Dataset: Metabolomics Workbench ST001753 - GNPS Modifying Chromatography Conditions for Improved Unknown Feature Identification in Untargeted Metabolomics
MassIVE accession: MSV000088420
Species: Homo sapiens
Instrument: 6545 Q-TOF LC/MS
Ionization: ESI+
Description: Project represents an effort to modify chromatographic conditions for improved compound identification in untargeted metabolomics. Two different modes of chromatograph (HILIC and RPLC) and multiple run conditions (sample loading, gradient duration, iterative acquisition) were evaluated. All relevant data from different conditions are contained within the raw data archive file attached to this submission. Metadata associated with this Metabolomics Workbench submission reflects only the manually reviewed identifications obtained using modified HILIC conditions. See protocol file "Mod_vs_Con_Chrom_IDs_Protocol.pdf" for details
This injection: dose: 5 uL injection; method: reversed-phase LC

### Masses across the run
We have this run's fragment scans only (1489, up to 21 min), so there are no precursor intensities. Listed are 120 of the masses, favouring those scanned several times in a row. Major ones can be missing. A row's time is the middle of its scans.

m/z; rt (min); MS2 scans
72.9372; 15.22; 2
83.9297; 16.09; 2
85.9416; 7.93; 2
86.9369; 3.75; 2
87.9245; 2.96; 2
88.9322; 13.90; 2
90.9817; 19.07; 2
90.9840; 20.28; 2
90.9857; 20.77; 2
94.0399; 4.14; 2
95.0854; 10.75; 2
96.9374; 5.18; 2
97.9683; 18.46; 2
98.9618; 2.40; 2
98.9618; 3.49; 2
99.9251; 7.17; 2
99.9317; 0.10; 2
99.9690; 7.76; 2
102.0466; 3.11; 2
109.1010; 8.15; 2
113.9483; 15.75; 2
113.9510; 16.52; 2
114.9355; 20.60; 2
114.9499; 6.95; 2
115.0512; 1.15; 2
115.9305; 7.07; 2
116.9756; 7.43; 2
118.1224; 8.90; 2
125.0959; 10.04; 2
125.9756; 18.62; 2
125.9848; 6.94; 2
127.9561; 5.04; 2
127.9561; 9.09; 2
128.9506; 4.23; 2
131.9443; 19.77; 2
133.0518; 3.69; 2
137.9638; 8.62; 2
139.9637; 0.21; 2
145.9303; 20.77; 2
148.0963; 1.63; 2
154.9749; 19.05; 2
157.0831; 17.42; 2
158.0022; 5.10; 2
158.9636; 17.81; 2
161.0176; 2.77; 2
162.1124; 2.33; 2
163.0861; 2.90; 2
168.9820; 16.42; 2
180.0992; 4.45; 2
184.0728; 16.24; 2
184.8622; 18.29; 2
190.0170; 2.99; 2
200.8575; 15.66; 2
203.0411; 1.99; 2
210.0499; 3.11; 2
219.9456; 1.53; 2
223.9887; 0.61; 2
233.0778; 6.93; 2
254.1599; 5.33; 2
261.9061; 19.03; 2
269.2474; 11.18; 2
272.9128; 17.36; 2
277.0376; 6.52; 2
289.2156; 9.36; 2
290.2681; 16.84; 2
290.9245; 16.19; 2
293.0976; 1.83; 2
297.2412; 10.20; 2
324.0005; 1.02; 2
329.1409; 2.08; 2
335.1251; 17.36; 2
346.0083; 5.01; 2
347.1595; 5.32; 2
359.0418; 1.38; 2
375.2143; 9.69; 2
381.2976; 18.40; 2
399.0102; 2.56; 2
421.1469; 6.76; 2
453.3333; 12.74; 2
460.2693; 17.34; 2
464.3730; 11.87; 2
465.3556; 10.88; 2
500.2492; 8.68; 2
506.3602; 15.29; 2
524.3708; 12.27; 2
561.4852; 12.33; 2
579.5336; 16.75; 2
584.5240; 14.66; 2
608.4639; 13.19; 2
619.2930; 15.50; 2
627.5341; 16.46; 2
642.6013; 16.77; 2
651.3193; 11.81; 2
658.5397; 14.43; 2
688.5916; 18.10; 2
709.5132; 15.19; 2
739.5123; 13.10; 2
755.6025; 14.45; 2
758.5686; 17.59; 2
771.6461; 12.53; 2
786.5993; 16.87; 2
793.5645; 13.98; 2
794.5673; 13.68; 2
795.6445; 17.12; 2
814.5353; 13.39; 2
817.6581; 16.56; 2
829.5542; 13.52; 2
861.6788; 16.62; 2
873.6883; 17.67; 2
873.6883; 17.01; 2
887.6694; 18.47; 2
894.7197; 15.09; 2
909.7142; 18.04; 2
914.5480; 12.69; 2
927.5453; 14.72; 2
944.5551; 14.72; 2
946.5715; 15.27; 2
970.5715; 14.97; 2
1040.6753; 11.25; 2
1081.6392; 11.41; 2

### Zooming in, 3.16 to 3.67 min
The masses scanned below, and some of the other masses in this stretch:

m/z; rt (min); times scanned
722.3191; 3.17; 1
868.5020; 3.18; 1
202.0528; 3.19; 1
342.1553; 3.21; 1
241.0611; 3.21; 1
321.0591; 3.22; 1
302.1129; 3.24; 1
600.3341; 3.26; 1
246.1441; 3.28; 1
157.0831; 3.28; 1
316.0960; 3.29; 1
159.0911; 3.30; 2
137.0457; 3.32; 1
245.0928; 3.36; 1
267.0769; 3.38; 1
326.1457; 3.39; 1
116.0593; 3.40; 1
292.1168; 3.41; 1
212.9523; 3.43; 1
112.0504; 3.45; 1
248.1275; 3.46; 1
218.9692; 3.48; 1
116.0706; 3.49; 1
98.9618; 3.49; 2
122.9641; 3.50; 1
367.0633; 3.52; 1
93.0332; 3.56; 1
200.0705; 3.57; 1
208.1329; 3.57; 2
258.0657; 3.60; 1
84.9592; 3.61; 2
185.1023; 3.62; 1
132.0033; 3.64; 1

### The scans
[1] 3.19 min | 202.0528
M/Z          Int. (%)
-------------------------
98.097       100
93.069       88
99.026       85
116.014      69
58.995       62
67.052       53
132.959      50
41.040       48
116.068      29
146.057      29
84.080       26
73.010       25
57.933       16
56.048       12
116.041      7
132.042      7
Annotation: Best ion formula, uncertain: C8H12NO3S+.
Peak formulas, by exact mass: 99.026 = C5H7S+ (C3H5NO3 lost); 98.097 = C6H12N+ (C2O3S lost); 93.069 = C7H9+ (CH3NO3S lost); 84.080 = C5H10N+ (C3H2O3S lost); 73.010 = C3H5S+ (C5H7NO3 lost); 58.995 = C2H3S+ (C6H9NO3 lost); 56.048 = C3H6N+ (C5H6O3S lost); 41.040 = C3H5+ (C5H7NO3S lost)

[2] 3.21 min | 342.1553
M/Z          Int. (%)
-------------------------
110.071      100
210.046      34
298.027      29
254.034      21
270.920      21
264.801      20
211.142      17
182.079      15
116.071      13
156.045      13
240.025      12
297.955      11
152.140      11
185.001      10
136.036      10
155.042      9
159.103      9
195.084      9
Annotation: Low-mass fragments fit 116.071 C5H10NO2+. No confident formula. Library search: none.

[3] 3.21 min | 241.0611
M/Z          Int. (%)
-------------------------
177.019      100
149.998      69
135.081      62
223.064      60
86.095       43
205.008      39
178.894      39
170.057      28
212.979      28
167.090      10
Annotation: Ion formula C8H14N2NaO3S+; adduct and structure open. This ion alone may not settle the call. Much of the strong signal is not assigned to this ion.

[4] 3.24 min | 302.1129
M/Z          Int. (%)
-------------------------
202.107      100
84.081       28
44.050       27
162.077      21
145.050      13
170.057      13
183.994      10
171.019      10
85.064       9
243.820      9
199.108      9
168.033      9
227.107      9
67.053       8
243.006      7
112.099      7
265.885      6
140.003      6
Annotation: Formula candidates: C15H16N3O4+, score 0.61. Top candidate: [M+H]+ of C15H15N3O4. Assuming C15H16N3O4+: assigned product ions: 145.050 C6H9O4+, 85.064 C5H9O+, 84.081 C5H10N+, 67.053 C5H7+, 44.050 C2H6N+. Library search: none.

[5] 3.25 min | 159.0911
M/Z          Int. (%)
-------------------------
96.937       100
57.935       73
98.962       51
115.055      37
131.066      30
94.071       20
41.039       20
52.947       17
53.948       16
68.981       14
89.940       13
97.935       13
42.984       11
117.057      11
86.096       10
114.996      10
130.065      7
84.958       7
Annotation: Low-mass fragments fit 130.065 C9H8N+, 115.055 C9H7+, 41.039 C3H5+. No confident formula. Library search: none.

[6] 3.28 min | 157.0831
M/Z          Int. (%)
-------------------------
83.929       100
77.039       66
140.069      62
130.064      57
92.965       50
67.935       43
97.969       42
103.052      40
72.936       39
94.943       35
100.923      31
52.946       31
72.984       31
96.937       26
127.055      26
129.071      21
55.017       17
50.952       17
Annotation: Mass differences fit 3 H2O to 103.052. No confident formula. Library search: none.

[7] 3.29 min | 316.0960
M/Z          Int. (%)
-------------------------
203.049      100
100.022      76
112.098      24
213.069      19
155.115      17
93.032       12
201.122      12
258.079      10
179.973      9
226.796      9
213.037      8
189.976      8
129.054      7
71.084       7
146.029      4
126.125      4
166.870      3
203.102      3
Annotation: Low-mass fragments fit 71.084 C5H11+. Formula candidates: C12H18N3O5S+, score 0.13. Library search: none.

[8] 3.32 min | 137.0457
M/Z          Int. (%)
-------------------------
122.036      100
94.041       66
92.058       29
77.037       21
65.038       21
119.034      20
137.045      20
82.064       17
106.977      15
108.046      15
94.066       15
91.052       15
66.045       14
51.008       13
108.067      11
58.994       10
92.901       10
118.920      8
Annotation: Ion C5H5N4O+, likely [M+H]+ of C5H4N4O; structure open.

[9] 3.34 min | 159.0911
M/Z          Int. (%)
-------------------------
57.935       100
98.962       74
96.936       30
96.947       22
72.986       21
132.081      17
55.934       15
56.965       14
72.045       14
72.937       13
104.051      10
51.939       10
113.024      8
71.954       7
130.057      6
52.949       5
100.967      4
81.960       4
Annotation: Mass differences fit HCN to 132.081. Low-mass fragments fit 132.081 C9H10N+. No confident formula. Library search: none.

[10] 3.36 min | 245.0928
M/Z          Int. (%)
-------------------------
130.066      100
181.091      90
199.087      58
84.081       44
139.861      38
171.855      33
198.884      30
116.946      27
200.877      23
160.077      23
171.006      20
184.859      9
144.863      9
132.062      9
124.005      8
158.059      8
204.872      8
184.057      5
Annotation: Ion C13H13N2O3+, likely [M+H]+ of C13H12N2O3; structure open.

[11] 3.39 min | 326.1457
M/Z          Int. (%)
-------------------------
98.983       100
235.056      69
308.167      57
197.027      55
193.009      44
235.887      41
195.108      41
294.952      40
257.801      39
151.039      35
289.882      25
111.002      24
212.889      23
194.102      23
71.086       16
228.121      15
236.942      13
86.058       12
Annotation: Mass differences fit C5H8O4 to 194.102. Low-mass fragments fit 71.086 C5H11+. No confident formula. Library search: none.

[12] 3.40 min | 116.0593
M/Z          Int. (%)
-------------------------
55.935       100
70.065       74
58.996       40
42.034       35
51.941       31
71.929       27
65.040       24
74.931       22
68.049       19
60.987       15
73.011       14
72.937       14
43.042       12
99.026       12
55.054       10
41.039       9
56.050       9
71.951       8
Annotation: Low-mass fragments fit 70.065 C4H8N+, 68.049 C4H6N+, 65.040 C5H5+, 56.050 C3H6N+, 55.054 C4H7+, 42.034 C2H4N+, 41.039 C3H5+. Commonly read as 70.065 (proline immonium), though other structures fit. No confident formula. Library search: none.

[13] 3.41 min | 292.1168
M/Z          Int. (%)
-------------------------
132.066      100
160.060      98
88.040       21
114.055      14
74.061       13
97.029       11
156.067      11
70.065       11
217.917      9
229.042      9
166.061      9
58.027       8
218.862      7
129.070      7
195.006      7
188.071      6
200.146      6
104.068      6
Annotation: Low-mass fragments fit 132.066 C5H10NO3+, 129.070 C10H9+, 114.055 C5H8NO2+, 88.040 C3H6NO2+, 74.061 C3H8NO+, 70.065 C4H8N+. Formula candidates: C15H18NO5+, score 0.37. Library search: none.

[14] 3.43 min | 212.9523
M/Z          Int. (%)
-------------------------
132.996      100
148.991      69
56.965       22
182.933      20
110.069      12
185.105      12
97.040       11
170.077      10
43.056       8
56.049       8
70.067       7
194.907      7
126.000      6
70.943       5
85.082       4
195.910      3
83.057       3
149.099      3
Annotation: Mass differences fit SO3 to 132.996. No confident formula. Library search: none.

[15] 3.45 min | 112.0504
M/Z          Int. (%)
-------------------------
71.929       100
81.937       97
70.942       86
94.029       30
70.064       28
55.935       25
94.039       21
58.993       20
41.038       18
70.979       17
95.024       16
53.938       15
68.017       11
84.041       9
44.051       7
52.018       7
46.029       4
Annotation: Ion C4H6N3O+, likely [M+H]+ of C4H5N3O; structure open. Much of the strong signal is not assigned to this ion.

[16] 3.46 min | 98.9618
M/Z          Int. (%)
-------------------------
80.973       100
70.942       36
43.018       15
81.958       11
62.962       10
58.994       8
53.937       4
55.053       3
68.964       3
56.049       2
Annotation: Likely inorganic or metal-containing ion.

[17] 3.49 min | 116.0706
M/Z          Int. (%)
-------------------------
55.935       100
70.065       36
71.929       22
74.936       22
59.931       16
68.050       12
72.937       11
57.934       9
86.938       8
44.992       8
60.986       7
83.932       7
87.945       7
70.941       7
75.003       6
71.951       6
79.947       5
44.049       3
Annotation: Ion formula C5H10NO2+; adduct and structure open. Much of the strong signal is not assigned to this ion.

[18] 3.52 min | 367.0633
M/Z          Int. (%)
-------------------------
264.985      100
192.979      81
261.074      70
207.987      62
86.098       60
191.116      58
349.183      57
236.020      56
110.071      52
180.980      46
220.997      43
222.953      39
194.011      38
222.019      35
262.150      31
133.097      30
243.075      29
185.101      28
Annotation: No confident formula. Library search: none.

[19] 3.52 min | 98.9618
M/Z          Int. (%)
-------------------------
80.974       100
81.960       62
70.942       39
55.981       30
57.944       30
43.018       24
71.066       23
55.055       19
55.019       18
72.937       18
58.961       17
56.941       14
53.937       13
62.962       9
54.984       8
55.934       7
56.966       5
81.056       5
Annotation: Likely inorganic or metal-containing ion.

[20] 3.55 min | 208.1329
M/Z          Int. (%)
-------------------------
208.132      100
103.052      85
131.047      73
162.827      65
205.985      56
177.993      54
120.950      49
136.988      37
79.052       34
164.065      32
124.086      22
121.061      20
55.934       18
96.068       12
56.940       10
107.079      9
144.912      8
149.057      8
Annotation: Best ion formula, uncertain: C12H18NO2+. Much of the strong signal is not assigned to this ion.

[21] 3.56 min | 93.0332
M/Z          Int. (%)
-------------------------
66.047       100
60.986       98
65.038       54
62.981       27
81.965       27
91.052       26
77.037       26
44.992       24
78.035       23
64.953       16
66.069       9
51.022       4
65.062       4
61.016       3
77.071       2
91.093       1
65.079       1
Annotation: Mass differences fit CO to 65.038. Low-mass fragments fit 65.038 C5H5+. No confident formula. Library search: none.

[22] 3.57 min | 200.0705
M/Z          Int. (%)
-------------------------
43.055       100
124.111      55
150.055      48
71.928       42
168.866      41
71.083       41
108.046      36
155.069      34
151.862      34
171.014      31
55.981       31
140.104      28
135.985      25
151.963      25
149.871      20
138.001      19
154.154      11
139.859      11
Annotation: Best ion formula, uncertain: C12H10NO2+. Much of the strong signal is not assigned to this ion.

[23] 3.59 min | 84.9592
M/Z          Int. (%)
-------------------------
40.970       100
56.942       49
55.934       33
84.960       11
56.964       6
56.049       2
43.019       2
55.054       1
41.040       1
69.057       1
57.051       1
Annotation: Likely inorganic or metal-containing ion.

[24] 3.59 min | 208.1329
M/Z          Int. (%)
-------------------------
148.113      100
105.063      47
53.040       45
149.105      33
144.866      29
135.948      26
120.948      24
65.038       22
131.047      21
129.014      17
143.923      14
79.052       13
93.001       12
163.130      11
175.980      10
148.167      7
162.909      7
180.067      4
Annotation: Best ion formula, uncertain: C12H18NO2+. Much of the strong signal is not assigned to this ion.

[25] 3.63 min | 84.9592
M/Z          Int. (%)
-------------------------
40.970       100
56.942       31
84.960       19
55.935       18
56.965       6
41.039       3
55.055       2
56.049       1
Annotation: Likely inorganic or metal-containing ion.

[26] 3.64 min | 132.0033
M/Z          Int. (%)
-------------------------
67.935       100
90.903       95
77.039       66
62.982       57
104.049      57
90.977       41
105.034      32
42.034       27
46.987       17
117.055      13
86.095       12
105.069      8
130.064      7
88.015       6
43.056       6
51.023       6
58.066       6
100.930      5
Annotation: No confident formula. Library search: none.

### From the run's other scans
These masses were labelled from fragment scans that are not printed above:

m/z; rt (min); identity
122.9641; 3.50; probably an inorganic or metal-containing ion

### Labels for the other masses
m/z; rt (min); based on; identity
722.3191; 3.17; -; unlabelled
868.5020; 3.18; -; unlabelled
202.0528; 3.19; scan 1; tentatively C8H12NO3S+
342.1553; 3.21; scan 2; unlabelled
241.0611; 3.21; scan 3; probably C8H14N2NaO3S+ (the spectrum may be mixed)
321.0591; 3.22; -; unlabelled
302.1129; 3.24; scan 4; unlabelled
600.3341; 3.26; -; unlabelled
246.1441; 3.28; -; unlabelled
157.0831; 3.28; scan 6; unlabelled
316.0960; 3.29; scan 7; unlabelled
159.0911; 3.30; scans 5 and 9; unlabelled
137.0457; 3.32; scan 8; probably C5H4N4O [M+H]+
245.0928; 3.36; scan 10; probably C13H12N2O3 [M+H]+
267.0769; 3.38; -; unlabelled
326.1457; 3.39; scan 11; unlabelled
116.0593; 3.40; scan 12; unlabelled
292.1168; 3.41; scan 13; unlabelled
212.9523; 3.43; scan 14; unlabelled
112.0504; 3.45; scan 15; probably C4H5N3O [M+H]+ (the spectrum may be mixed)
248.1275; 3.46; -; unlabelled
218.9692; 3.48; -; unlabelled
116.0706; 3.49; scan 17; probably C5H10NO2+ (the spectrum may be mixed)
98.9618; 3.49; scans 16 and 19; probably an inorganic or metal-containing ion
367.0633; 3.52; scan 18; unlabelled
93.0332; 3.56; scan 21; unlabelled
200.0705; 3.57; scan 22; tentatively C12H10NO2+ (the spectrum may be mixed)
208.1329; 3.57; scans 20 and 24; tentatively C12H18NO2+ (the spectrum may be mixed)
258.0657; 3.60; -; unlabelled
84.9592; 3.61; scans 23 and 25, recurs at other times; probably an inorganic or metal-containing ion (perhaps background, or a peak's tail)
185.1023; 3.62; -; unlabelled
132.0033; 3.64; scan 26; unlabelled